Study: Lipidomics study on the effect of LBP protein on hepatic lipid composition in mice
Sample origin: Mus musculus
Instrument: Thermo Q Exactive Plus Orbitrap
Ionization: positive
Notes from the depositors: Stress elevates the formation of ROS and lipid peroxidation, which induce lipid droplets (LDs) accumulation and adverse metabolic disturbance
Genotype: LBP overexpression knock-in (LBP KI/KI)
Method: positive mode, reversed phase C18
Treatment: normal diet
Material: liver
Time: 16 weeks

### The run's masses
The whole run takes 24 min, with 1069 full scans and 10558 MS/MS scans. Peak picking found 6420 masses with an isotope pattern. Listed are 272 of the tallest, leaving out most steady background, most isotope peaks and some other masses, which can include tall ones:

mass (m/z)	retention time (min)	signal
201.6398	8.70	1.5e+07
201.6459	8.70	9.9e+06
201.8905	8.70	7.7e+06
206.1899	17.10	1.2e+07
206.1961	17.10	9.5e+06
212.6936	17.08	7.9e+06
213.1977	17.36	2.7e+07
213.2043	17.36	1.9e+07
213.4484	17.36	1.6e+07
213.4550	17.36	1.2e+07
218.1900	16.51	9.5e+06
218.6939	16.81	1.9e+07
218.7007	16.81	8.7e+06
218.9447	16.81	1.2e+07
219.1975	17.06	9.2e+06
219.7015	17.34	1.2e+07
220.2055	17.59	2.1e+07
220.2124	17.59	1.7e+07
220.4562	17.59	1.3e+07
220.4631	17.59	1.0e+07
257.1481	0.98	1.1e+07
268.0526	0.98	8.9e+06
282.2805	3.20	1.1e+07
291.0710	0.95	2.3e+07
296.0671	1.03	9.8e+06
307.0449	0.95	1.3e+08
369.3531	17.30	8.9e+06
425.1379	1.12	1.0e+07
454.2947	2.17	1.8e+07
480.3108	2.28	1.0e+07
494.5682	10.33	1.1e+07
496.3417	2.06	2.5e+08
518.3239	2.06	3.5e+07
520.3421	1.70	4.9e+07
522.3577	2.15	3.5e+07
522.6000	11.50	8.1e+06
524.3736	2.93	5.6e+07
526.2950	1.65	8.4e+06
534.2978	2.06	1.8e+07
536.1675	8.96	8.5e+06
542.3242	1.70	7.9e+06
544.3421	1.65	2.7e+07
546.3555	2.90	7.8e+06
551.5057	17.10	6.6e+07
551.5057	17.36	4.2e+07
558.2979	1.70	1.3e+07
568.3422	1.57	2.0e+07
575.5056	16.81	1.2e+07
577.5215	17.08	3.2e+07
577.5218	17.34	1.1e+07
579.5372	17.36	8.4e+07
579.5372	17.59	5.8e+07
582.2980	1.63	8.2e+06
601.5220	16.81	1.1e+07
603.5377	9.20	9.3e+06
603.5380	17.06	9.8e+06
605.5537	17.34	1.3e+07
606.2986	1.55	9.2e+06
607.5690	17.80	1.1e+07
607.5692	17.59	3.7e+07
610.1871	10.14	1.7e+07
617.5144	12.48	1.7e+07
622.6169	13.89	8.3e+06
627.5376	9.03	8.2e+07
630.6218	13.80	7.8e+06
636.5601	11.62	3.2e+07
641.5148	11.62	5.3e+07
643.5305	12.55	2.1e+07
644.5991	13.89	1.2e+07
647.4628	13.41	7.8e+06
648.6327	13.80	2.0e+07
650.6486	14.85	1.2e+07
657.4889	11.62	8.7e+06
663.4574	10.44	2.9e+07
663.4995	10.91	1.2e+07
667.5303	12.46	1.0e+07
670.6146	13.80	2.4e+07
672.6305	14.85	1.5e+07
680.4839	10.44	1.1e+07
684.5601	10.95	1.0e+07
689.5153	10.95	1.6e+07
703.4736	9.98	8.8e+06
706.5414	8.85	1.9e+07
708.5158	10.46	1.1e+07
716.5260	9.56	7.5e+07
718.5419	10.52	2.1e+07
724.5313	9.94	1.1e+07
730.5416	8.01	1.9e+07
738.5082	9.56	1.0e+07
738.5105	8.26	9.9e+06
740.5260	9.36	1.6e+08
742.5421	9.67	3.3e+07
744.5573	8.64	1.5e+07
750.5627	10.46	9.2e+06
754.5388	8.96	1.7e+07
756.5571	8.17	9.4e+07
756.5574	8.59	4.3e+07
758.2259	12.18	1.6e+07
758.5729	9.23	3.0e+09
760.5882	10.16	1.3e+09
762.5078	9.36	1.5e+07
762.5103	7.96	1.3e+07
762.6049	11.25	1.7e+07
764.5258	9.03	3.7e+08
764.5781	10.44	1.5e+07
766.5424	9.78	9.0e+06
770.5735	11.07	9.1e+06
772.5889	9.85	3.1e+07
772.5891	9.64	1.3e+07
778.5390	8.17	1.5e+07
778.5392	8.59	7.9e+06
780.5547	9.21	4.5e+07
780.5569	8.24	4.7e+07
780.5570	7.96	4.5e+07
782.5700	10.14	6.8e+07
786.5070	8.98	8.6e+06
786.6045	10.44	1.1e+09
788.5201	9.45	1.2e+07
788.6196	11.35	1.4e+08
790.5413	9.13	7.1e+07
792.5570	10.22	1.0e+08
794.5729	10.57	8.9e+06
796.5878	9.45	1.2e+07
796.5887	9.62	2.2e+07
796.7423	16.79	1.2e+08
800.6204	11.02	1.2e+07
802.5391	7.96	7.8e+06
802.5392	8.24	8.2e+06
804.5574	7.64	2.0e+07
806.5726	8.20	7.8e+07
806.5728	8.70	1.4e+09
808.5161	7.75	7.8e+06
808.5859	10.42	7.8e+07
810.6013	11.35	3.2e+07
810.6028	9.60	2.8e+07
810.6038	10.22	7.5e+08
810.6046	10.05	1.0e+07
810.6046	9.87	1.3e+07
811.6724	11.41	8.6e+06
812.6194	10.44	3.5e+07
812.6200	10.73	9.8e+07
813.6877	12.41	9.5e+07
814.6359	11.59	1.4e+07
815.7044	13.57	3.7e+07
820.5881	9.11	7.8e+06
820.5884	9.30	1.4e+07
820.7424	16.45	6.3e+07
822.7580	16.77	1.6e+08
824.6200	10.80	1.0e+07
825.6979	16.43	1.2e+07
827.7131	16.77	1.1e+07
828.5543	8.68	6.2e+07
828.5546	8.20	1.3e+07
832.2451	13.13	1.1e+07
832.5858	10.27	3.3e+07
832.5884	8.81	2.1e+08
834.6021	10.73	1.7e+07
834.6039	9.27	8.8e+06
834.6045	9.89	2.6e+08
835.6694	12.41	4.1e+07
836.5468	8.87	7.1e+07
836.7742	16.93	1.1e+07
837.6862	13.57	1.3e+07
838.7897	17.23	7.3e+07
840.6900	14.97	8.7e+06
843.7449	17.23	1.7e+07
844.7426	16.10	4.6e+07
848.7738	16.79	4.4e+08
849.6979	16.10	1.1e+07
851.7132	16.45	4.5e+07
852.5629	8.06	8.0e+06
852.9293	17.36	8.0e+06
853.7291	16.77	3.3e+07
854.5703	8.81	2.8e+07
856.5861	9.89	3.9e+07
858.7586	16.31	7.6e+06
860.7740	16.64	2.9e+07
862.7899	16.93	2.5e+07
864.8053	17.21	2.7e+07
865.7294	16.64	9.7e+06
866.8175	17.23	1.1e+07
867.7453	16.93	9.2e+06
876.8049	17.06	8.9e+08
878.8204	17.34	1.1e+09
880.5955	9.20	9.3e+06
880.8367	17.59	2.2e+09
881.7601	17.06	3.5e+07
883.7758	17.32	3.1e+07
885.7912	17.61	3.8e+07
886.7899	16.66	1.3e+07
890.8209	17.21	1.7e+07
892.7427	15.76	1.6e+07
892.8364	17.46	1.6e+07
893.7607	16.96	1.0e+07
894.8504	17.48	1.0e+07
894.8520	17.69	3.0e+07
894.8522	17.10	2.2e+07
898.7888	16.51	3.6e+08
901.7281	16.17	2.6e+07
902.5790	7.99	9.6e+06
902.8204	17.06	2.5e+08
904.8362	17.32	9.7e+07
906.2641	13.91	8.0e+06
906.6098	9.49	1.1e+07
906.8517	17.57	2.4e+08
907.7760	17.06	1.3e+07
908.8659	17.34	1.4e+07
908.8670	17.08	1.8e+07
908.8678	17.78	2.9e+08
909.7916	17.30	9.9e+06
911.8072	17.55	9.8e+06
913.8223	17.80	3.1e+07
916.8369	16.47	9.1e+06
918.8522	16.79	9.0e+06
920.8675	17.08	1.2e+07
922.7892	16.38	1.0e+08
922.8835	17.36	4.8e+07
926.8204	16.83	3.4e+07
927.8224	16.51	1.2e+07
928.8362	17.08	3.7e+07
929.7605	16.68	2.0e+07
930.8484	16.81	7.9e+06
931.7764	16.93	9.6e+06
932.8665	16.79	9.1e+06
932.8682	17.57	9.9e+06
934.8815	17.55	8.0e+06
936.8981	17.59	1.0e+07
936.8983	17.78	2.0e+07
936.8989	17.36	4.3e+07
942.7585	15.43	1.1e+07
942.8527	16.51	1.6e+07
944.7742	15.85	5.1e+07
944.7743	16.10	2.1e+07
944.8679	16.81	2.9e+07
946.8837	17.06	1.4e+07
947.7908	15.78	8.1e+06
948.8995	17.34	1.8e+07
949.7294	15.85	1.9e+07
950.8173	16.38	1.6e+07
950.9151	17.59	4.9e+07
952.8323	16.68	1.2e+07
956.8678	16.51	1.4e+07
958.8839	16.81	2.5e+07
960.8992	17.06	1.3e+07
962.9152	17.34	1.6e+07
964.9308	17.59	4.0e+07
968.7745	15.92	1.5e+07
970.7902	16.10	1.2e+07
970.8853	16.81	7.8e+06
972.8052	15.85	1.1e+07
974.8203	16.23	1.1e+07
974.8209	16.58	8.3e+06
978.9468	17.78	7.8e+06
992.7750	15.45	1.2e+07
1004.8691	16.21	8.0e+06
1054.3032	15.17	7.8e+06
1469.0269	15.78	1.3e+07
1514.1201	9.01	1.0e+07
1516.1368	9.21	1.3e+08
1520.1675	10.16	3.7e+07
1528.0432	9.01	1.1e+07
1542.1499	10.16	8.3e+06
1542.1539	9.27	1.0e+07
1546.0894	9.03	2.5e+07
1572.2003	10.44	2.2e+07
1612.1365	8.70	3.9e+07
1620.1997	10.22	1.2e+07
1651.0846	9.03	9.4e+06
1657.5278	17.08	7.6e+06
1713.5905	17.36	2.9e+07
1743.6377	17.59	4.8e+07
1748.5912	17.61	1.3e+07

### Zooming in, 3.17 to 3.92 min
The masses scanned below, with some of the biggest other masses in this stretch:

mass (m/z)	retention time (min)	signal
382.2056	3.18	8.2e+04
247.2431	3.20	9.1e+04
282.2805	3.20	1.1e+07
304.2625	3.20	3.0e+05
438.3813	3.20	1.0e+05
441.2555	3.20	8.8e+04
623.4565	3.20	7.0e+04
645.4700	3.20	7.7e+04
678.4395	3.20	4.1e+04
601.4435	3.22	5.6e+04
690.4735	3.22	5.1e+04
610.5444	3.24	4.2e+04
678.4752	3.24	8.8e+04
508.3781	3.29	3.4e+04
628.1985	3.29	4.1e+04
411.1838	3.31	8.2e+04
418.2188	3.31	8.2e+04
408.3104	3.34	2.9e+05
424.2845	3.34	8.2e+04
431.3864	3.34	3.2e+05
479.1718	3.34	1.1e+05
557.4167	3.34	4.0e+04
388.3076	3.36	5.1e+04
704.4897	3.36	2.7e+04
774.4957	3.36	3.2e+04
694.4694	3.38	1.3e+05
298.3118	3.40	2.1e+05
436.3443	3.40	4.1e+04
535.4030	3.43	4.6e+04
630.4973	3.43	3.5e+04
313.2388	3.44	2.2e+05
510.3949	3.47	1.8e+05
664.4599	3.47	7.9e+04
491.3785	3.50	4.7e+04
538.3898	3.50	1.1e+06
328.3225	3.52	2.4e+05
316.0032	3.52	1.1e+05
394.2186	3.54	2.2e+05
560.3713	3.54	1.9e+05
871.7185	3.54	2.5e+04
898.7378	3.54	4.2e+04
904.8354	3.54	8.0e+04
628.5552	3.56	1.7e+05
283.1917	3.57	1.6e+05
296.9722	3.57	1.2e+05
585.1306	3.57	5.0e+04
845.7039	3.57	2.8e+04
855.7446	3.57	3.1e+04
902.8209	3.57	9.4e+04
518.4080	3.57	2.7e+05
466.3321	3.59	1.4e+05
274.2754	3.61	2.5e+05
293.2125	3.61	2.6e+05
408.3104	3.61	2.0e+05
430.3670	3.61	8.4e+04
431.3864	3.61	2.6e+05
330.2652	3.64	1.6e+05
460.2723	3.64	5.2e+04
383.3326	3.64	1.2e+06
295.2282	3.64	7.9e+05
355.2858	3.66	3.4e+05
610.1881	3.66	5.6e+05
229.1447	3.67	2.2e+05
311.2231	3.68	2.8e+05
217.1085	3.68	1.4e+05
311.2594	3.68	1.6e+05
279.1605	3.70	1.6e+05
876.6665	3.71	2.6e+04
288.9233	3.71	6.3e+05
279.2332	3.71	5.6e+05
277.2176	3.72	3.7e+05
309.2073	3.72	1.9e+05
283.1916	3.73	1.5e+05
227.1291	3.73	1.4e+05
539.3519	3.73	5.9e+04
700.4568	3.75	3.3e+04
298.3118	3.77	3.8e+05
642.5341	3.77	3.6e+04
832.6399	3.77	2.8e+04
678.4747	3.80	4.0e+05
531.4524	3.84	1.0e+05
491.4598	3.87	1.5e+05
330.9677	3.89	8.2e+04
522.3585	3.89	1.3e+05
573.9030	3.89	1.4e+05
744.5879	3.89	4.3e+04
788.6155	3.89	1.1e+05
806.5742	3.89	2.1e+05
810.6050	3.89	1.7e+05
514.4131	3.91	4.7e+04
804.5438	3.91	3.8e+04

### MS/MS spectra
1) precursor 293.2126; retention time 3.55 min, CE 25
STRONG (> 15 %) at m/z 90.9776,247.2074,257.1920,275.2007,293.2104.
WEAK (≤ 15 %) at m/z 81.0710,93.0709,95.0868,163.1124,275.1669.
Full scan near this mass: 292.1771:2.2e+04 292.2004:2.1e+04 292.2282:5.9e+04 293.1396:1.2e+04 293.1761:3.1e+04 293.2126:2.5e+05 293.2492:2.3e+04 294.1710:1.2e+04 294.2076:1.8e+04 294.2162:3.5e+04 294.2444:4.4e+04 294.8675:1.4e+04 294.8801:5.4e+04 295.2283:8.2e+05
Neutral losses: 2 H2O to 257.1920, CH2O2 to 247.2074. Low-mass fragments fit 95.0868 C7H11+, 93.0709 C7H9+, 81.0710 C6H9+.

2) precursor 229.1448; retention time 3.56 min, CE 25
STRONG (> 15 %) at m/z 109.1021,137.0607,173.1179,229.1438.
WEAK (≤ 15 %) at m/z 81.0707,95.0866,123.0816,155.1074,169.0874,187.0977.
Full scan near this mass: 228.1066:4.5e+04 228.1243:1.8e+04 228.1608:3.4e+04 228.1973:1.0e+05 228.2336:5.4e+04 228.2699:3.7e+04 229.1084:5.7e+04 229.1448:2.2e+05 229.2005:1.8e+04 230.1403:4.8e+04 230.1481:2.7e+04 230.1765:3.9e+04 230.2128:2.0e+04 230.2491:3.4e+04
Neutral losses: C3H6 to 187.0977. Low-mass fragments fit 123.0816 C8H11O+, 109.1021 C8H13+, 95.0866 C7H11+, 81.0707 C6H9+.

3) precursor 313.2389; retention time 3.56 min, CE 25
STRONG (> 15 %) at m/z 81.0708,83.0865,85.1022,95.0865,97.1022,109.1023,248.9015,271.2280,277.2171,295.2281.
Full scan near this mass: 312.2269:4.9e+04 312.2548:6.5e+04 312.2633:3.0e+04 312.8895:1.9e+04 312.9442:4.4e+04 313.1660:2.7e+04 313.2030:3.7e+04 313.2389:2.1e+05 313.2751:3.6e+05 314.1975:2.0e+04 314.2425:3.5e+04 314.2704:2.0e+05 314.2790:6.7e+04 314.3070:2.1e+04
The ion is C18H33O4+. Confidence 0.99. The spectrum may be mixed.
Peak assignments: m/z 81.0708 C6H9+ | m/z 83.0865 C6H11+ | m/z 85.1022 C6H13+ | m/z 95.0865 C7H11+ | m/z 97.1022 C7H13+ | m/z 109.1023 C8H13+
Chance of each structure for C18H32O4 [M+H]+: 16-acetyloxyhexadec-9-enoic acid, CC(=O)OCCCCCCC=CCCCCCCCC(=O)O (0.06) | other (0.94)

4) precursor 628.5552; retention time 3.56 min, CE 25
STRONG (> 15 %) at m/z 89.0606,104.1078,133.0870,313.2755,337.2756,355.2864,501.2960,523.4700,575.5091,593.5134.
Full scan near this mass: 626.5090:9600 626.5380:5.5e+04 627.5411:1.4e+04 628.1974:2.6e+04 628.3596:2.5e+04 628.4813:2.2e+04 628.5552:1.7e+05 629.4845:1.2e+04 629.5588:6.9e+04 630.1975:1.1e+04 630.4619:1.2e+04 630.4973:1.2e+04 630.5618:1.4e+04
Best ion formula, uncertain: C37H74NO6+. Confidence 0.85.
Peak assignments: m/z 313.2755 C19H37O3+ | m/z 337.2756 C21H37O3+ | m/z 355.2864 C21H39O4+ | m/z 575.5091 C37H67O4+ (2 H2O + NH3 lost)

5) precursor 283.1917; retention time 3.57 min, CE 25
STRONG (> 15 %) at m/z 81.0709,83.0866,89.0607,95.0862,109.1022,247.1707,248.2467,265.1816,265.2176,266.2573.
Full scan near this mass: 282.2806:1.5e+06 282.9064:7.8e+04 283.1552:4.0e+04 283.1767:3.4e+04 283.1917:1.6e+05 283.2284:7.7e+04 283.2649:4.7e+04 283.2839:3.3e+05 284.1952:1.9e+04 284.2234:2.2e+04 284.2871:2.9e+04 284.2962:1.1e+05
Best ion formula, uncertain: C16H27O4+. Confidence 0.83. The spectrum may be mixed.
Peak assignments: m/z 81.0709 C6H9+ | m/z 83.0866 C6H11+ | m/z 95.0862 C7H11+ | m/z 109.1022 C8H13+ | m/z 247.1707 C16H23O2+ (2 H2O lost) | m/z 265.1816 C16H25O3+ (H2O lost)

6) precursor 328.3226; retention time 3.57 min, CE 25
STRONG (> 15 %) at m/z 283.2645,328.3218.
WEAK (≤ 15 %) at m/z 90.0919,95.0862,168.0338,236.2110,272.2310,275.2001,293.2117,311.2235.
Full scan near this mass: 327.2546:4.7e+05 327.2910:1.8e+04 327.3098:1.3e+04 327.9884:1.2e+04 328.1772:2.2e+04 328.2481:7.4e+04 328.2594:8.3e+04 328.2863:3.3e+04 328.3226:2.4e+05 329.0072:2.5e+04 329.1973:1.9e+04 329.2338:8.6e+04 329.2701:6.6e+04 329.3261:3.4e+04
Neutral losses: C2H7N to 283.2645. Candidate ion formulas, none certain: C20H42NO2+ 0.67. Top candidate: [M+H]+ of C20H41NO2. If C20H42NO2+: peaks explained: 283.2645 C18H35O2+, 95.0862 C7H11+, 90.0919 C4H12NO+.

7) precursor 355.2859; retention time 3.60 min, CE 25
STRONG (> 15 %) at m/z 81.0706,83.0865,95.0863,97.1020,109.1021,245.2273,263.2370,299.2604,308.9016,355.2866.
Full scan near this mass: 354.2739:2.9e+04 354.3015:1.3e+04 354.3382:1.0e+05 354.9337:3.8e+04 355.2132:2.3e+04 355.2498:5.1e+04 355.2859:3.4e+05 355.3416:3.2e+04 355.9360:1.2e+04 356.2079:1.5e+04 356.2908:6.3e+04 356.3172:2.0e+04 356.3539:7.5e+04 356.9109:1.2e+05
The ion is C21H39O4+. Possibly formed in the source. Confidence 0.99.
Peak assignments: m/z 81.0706 C6H9+ | m/z 83.0865 C6H11+ | m/z 95.0863 C7H11+ | m/z 97.1020 C7H13+ | m/z 109.1021 C8H13+ | m/z 299.2604 C18H35O3+ (C3H4O lost) | m/z 355.2866 precursor

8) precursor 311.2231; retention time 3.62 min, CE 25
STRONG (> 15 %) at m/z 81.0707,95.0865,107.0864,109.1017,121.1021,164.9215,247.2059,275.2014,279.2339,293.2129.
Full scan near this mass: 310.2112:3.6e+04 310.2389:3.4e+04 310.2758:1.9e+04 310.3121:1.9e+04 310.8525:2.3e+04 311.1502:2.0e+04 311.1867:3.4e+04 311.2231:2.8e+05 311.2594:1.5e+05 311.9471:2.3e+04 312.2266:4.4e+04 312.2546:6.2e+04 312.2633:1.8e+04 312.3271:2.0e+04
The ion is C18H31O4+. Confidence 1.00.
Peak assignments: m/z 81.0707 C6H9+ | m/z 95.0865 C7H11+ | m/z 107.0864 C8H11+ | m/z 109.1017 C8H13+ | m/z 121.1021 C9H13+ | m/z 293.2129 C18H29O3+ (H2O lost)

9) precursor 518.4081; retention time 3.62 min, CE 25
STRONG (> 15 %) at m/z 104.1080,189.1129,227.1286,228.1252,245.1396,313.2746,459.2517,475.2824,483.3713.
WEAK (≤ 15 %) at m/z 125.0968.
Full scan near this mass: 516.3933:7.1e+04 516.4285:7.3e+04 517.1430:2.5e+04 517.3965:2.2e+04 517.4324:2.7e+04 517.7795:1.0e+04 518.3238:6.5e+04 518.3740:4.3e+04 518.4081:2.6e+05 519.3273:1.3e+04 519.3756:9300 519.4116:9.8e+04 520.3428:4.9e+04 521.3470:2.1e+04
The ion is C28H56NO7+.

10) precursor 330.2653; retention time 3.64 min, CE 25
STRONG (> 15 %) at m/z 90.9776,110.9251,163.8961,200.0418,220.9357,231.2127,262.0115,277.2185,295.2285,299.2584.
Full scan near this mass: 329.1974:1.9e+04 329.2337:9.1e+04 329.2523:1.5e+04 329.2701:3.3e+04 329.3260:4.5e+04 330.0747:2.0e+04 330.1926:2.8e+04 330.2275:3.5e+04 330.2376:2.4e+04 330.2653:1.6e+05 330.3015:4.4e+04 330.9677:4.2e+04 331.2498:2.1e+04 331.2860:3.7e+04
Ion C18H36NO4+, likely [M+NH4]+ of C18H32O4; structure open. The spectrum may be mixed.

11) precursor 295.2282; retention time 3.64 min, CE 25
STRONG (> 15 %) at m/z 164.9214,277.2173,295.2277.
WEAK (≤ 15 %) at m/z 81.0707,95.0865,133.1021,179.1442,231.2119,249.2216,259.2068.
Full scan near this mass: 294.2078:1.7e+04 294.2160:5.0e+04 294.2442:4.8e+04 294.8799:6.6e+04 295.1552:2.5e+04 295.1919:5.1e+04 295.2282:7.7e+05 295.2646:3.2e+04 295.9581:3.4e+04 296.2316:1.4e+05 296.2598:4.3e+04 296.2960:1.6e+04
The ion is C18H31O3+.

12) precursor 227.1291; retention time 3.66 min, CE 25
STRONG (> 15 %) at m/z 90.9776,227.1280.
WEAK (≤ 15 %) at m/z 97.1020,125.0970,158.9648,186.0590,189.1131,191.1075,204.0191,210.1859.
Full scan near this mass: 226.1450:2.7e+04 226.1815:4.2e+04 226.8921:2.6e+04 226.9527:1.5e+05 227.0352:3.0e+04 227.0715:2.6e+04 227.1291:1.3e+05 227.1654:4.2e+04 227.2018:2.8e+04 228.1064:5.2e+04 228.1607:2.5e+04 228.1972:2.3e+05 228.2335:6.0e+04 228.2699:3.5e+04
Best ion formula, uncertain: C12H19O4+. Possibly formed in the source. Some main peaks are unassigned, so the spectrum may be mixed. The spectrum may be mixed.

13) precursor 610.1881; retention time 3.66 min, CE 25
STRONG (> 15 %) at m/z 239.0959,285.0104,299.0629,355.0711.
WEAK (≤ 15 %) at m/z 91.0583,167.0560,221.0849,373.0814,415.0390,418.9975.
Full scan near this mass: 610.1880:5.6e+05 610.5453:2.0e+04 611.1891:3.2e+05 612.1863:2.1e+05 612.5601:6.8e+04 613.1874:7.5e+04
Reads as siloxane background ion. Confidence 0.95.

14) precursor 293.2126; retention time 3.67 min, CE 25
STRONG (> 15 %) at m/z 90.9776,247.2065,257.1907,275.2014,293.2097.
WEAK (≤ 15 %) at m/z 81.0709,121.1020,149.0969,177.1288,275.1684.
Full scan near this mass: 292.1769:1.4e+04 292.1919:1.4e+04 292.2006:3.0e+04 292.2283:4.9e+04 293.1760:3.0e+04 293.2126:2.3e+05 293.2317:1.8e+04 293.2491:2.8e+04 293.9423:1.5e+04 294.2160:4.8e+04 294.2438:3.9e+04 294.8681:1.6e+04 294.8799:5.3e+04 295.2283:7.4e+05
Low-mass fragments fit 121.1020 C9H13+, 81.0709 C6H9+.

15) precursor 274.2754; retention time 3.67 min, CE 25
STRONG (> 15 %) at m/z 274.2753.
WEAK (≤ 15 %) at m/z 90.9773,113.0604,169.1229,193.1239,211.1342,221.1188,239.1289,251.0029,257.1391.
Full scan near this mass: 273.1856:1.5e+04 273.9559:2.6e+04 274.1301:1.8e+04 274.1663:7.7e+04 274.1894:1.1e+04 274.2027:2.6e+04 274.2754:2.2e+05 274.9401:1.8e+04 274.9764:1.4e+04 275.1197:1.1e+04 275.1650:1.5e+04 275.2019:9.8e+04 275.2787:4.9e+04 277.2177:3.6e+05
Best ion formula, uncertain: C16H36NO2+.

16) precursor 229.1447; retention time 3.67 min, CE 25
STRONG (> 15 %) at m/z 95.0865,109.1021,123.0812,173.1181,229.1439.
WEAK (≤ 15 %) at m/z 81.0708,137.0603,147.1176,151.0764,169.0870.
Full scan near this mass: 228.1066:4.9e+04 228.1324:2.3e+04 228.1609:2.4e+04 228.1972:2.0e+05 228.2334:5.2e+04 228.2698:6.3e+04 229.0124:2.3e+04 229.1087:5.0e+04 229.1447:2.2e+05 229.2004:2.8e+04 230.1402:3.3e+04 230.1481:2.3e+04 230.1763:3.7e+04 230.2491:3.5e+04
Ion C12H21O4+, likely [M+H]+ of C12H20O4; structure open. Confidence 0.76.
Peak assignments: m/z 81.0708 C6H9+ | m/z 95.0865 C7H11+ | m/z 109.1021 C8H13+ | m/z 123.0812 C8H11O+ | m/z 147.1176 C11H15+ | m/z 151.0764 C9H11O2+ | m/z 169.0870 C9H13O3+ (C3H8O lost) | m/z 173.1181 C9H17O3+ (C3H4O lost) | m/z 229.1439 precursor

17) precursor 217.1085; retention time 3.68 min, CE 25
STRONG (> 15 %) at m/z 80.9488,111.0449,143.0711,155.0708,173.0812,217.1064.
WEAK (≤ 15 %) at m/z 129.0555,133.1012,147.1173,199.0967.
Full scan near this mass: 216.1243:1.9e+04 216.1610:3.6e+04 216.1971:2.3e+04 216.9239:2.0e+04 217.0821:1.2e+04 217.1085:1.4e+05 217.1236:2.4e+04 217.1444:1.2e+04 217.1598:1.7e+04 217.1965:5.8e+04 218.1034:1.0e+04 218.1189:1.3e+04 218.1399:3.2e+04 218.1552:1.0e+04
Low-mass fragments fit 129.0555 C6H9O3+, 111.0449 C6H7O2+. The spectrum may be mixed.

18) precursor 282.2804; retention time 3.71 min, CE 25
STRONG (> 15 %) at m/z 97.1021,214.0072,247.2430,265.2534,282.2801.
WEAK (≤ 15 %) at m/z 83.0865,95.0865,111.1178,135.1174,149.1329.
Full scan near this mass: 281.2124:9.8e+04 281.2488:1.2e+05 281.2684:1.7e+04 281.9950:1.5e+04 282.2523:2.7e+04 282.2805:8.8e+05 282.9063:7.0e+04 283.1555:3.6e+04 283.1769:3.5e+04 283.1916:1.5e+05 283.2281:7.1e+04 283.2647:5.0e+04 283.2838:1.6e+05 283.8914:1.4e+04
The ion is C18H36NO+. Confidence 1.00. Class: Fatty Acyls.
Peak assignments: m/z 83.0865 C6H11+ | m/z 95.0865 C7H11+ | m/z 97.1021 C7H13+ | m/z 111.1178 C8H15+ | m/z 135.1174 C10H15+ | m/z 149.1329 C11H17+ | m/z 282.2801 precursor

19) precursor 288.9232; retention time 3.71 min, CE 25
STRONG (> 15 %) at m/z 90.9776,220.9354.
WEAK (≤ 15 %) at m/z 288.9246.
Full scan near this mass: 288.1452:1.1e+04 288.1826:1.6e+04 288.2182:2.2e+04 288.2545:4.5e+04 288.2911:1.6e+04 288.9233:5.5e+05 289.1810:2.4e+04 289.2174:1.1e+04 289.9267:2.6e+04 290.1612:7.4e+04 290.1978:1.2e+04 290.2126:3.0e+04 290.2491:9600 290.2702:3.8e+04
Reads as inorganic or metal-containing ion. Confidence 0.65.

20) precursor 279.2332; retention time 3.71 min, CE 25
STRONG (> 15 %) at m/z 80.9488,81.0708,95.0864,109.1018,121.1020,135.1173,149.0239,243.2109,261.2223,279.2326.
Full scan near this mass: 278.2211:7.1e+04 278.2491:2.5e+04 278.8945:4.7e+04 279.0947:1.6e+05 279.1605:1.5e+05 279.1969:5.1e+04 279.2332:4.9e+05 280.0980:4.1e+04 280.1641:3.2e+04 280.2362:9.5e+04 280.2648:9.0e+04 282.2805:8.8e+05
The ion is C18H31O2+. Confidence 1.00. Class: Fatty Acyls.
Peak assignments: m/z 81.0708 C6H9+ | m/z 95.0864 C7H11+ | m/z 109.1018 C8H13+ | m/z 121.1020 C9H13+ | m/z 135.1173 C10H15+ | m/z 279.2326 precursor

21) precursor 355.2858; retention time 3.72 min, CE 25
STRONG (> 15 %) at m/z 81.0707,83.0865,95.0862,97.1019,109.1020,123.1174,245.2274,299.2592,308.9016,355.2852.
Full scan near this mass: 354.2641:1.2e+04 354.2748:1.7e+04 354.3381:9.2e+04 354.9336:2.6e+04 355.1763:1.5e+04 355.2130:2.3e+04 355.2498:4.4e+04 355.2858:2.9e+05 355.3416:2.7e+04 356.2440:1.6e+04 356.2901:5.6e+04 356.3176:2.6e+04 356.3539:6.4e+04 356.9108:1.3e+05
Low-mass fragments fit 123.1174 C9H15+, 109.1020 C8H13+, 97.1019 C7H13+, 95.0862 C7H11+, 83.0865 C6H11+, 81.0707 C6H9+.

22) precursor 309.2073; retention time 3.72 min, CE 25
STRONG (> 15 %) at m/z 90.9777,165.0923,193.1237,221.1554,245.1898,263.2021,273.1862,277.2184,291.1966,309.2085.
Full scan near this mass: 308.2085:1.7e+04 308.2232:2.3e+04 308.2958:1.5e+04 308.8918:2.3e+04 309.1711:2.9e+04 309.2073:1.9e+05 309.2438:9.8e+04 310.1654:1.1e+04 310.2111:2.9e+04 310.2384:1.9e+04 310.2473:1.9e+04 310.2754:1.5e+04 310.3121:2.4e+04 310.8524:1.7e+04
The ion is C18H29O4+.

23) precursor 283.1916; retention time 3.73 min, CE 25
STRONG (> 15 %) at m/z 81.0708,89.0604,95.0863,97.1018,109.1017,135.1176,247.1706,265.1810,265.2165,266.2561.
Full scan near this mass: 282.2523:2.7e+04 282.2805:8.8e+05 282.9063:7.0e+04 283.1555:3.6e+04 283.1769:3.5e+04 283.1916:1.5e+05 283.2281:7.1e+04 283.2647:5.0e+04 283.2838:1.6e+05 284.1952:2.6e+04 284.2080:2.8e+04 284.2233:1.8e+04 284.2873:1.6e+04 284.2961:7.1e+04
Ion C16H27O4+, likely [M+H]+ of C16H26O4; structure open. Confidence 0.74. The spectrum may be mixed.
Peak assignments: m/z 81.0708 C6H9+ | m/z 95.0863 C7H11+ | m/z 97.1018 C7H13+ | m/z 109.1017 C8H13+ | m/z 135.1176 C10H15+ | m/z 247.1706 C16H23O2+ (2 H2O lost)

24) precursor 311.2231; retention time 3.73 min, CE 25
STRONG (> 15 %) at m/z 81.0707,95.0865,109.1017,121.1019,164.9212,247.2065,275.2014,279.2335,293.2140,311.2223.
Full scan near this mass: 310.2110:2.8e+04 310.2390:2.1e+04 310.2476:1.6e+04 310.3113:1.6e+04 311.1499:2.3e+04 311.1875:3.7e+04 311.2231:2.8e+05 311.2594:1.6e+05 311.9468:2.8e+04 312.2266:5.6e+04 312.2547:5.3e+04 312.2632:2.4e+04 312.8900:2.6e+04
The ion is C18H31O4+. Confidence 1.00.
Peak assignments: m/z 81.0707 C6H9+ | m/z 95.0865 C7H11+ | m/z 109.1017 C8H13+ | m/z 121.1019 C9H13+ | m/z 293.2140 C18H29O3+ (H2O lost) | m/z 311.2223 precursor

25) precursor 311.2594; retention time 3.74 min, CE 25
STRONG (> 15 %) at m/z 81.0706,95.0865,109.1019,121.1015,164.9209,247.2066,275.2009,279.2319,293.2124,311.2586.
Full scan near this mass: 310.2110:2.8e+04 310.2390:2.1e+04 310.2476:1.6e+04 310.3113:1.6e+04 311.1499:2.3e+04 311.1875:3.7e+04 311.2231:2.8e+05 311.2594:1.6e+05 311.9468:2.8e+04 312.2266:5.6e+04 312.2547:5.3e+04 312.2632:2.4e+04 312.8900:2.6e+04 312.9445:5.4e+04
The ion is C19H35O3+. This ion alone may not settle the call. Confidence 0.98. The spectrum may be mixed.
Peak assignments: m/z 81.0706 C6H9+ | m/z 95.0865 C7H11+ | m/z 109.1019 C8H13+ | m/z 121.1015 C9H13+ | m/z 311.2586 precursor

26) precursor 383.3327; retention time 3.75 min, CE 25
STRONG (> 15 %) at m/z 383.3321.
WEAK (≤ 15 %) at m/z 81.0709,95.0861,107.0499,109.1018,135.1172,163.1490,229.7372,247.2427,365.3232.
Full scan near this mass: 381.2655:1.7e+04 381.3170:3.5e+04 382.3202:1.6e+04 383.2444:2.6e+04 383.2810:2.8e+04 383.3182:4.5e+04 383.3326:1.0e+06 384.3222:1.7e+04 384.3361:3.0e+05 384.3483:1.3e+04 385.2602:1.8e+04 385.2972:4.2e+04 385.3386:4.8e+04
Tentatively 3,5-cholestadien-7-one, CC(C)CCCC(C)C1CCC2C3C(=O)C=C4C=CCCC4(C)C3CCC12C (C27H42O, [M+H]+). Confidence 0.51. Class: Steroids and steroid derivatives.
Peak assignments: m/z 81.0709 C6H9+ | m/z 95.0861 C7H11+ | m/z 107.0499 C7H7O+ | m/z 109.1018 C8H13+ | m/z 135.1172 C10H15+ | m/z 163.1490 C12H19+ | m/z 365.3232 C27H41+ (H2O lost) | m/z 383.3321 precursor
Chance of each structure: 3,5-cholestadien-7-one, CC(C)CCCC(C)C1CCC2C3C(=O)C=C4C=CCCC4(C)C3CCC12C as [M+H]+ (0.51) | CC(C)CCCC(C)C1CCC2C3=CC=C4CC(=O)CCC4(C)C3CCC21C as [M+H]+ (0.13) | 7-Oxocholesterol, CC(C)CCCC(C)C1CCC2C3C(=O)C=C4CC(O)CCC4(C)C3CCC12C as [M+H-H2O]+ (0.04) | CC(C)CCCC(C)C1CCC2C3C(C=O)=C4C=CCCC4(C)C3CCC12C as [M+H]+ (0.04) | other (0.28)

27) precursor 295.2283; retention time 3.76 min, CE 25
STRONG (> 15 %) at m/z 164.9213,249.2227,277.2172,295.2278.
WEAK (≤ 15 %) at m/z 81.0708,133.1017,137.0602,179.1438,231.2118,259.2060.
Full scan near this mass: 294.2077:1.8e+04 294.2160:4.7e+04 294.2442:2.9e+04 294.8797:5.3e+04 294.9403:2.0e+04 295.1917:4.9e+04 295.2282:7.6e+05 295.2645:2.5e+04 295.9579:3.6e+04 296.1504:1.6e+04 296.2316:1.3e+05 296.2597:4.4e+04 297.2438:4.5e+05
The ion is C18H31O3+.

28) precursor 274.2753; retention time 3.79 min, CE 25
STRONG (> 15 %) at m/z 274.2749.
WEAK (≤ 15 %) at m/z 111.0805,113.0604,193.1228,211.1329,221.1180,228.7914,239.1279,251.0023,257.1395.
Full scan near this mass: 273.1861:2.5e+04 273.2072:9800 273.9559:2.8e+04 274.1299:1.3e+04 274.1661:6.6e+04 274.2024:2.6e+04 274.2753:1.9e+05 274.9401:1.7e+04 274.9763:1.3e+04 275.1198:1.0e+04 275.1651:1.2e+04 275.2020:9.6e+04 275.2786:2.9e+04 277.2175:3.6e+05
Best ion formula, uncertain: C16H36NO2+.

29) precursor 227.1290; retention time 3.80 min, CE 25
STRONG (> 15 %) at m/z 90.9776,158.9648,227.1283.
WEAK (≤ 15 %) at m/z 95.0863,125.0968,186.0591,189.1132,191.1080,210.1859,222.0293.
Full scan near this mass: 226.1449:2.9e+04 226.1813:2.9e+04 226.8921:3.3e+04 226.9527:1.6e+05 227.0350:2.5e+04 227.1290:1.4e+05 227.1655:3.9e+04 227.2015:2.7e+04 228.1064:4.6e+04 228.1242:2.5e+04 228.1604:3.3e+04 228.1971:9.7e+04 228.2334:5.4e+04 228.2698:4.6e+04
Best ion formula, uncertain: C12H19O4+. Possibly formed in the source. Some main peaks are unassigned, so the spectrum may be mixed. The spectrum may be mixed.

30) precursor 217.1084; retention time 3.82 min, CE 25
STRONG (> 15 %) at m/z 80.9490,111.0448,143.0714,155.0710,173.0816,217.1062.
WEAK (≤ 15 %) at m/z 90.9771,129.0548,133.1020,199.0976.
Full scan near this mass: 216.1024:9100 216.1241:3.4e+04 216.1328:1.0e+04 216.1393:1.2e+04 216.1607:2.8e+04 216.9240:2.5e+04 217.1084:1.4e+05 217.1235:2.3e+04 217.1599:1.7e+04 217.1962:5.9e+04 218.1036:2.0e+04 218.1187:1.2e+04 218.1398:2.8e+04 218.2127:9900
Low-mass fragments fit 143.0714 C7H11O3+, 111.0448 C6H7O2+. The spectrum may be mixed.

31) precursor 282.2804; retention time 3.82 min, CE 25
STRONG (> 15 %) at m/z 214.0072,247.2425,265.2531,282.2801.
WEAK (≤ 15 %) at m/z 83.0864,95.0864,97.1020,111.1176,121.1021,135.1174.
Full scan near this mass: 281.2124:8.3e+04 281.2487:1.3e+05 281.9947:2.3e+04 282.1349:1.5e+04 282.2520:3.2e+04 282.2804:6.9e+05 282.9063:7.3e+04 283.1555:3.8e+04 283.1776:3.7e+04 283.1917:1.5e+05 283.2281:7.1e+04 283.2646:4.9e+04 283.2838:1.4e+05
The ion is C18H36NO+. Confidence 1.00. Class: Fatty Acyls.
Peak assignments: m/z 83.0864 C6H11+ | m/z 95.0864 C7H11+ | m/z 97.1020 C7H13+ | m/z 111.1176 C8H15+ | m/z 121.1021 C9H13+ | m/z 135.1174 C10H15+ | m/z 282.2801 precursor

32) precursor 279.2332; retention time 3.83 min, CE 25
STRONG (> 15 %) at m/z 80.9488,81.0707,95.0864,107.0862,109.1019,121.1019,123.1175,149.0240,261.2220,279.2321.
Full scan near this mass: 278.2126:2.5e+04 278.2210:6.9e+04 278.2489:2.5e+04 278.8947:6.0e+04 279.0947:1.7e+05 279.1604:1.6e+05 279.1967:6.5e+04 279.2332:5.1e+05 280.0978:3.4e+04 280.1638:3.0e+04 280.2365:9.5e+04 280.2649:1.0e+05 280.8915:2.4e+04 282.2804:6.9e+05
The ion is C18H31O2+. The spectrum may be mixed.

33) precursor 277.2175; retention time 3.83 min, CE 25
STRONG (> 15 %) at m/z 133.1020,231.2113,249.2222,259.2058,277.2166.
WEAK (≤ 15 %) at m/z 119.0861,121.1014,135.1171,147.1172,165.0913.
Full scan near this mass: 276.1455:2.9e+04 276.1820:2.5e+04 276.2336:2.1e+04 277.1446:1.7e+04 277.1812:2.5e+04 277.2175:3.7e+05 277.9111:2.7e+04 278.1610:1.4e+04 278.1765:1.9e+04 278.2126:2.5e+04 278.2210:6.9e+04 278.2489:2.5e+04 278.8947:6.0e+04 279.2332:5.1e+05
Low-mass fragments fit 133.1020 C10H13+, 119.0861 C9H11+.

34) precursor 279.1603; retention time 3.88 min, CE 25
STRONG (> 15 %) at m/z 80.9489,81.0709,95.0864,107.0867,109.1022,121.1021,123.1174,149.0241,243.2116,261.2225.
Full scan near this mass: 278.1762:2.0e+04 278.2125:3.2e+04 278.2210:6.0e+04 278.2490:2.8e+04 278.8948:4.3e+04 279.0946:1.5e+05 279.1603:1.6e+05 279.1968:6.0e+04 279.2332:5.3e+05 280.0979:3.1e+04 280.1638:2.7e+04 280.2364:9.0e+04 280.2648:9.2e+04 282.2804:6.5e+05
Ion C16H23O4+, likely [M+H]+ of C16H22O4; structure open. Confidence 1.00.
Peak assignments: m/z 81.0709 C6H9+ | m/z 95.0864 C7H11+ | m/z 107.0867 C8H11+ | m/z 109.1022 C8H13+ | m/z 121.1021 C9H13+ | m/z 123.1174 C9H15+ | m/z 149.0241 C8H5O3+
Chance of each structure for C16H22O4 [M+H]+: Dibutyl phthalate, CCCCOC(=O)c1ccccc1C(=O)OCCCC (0.20) | Octyl hydrogen phthalate, CCCCCCCCOC(=O)c1ccccc1C(=O)O (0.03) | MEHP, CCCCC(CC)COC(=O)c1ccccc1C(=O)O (0.03) | other (0.74)

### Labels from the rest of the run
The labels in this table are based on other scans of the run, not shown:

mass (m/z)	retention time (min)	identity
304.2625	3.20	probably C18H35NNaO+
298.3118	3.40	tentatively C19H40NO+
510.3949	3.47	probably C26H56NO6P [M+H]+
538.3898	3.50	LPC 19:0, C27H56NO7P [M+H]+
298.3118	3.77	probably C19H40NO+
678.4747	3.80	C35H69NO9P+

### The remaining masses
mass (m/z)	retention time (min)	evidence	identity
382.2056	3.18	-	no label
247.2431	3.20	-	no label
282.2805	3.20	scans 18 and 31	C18H36NO+
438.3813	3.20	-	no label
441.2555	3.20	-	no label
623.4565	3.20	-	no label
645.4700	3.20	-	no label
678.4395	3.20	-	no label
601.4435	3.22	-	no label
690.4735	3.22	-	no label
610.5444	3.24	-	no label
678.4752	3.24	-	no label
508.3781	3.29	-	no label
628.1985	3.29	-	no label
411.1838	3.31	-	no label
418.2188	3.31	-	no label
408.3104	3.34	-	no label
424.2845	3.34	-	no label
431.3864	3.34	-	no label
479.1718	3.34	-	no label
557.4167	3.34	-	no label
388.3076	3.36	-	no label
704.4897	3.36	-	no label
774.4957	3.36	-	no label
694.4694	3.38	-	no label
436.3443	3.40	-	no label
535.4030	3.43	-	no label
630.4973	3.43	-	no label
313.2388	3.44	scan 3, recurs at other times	C18H33O4+ (the spectrum may be mixed) (perhaps background, or a peak's tail)
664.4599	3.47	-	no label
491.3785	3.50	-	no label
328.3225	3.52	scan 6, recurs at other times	no label (perhaps background, or a peak's tail)
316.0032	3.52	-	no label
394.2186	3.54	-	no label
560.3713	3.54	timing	probably [M+Na]+ of the molecule that gives 538.3898 (LPC 19:0)
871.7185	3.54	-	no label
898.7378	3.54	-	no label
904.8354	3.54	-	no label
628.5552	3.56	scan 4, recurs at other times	tentatively C37H74NO6+ (perhaps background, or a peak's tail)
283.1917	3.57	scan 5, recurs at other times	tentatively C16H27O4+ (the spectrum may be mixed) (perhaps background, or a peak's tail)
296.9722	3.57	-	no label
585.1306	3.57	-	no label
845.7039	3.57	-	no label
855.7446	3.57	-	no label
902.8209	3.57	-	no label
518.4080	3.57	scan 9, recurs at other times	probably C28H56NO7+ (perhaps background, or a peak's tail)
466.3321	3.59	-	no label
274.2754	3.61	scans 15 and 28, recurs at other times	tentatively C16H36NO2+ (perhaps background, or a peak's tail)
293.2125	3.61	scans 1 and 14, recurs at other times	no label (perhaps background, or a peak's tail)
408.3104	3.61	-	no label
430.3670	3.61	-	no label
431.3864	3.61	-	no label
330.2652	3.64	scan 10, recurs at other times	probably C18H32O4 [M+NH4]+ (the spectrum may be mixed) (perhaps background, or a peak's tail)
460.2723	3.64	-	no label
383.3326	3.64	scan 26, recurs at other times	tentatively 3,5-cholestadien-7-one, C27H42O [M+H]+ (perhaps background, or a peak's tail)
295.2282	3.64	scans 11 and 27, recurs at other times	probably C18H31O3+ (perhaps background, or a peak's tail)
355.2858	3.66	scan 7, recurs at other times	C21H39O4+ (perhaps background, or a peak's tail)
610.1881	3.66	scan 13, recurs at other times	probably a siloxane background ion (perhaps background, or a peak's tail)
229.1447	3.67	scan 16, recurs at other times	probably C12H20O4 [M+H]+ (perhaps background, or a peak's tail)
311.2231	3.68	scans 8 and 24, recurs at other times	C18H31O4+ (perhaps background, or a peak's tail)
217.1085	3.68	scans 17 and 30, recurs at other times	no label (perhaps background, or a peak's tail)
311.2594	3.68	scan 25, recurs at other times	probably C19H35O3+ (the spectrum may be mixed) (perhaps background, or a peak's tail)
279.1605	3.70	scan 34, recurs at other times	probably C16H22O4 [M+H]+ (perhaps background, or a peak's tail)
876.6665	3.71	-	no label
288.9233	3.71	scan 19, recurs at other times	probably an inorganic or metal-containing ion (perhaps background, or a peak's tail)
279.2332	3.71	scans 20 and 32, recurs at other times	C18H31O2+ (perhaps background, or a peak's tail)
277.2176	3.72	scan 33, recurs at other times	no label (perhaps background, or a peak's tail)
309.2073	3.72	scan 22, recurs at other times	probably C18H29O4+ (perhaps background, or a peak's tail)
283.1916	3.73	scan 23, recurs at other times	probably C16H26O4 [M+H]+ (the spectrum may be mixed) (perhaps background, or a peak's tail)
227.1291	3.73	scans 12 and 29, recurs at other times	tentatively C12H19O4+ (the spectrum may be mixed) (perhaps background, or a peak's tail)
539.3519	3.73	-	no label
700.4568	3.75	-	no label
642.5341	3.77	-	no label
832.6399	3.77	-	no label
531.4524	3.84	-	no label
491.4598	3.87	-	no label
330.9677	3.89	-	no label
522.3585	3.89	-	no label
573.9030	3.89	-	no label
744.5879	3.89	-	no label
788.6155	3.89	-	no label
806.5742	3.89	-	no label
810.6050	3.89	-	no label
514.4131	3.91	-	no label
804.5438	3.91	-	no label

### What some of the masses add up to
- At 3.50 min, 2 masses probably come from one molecule, LPC 19:0 (C27H56NO7P): 538.3898 [M+H]+ and 560.3713 [M+Na]+.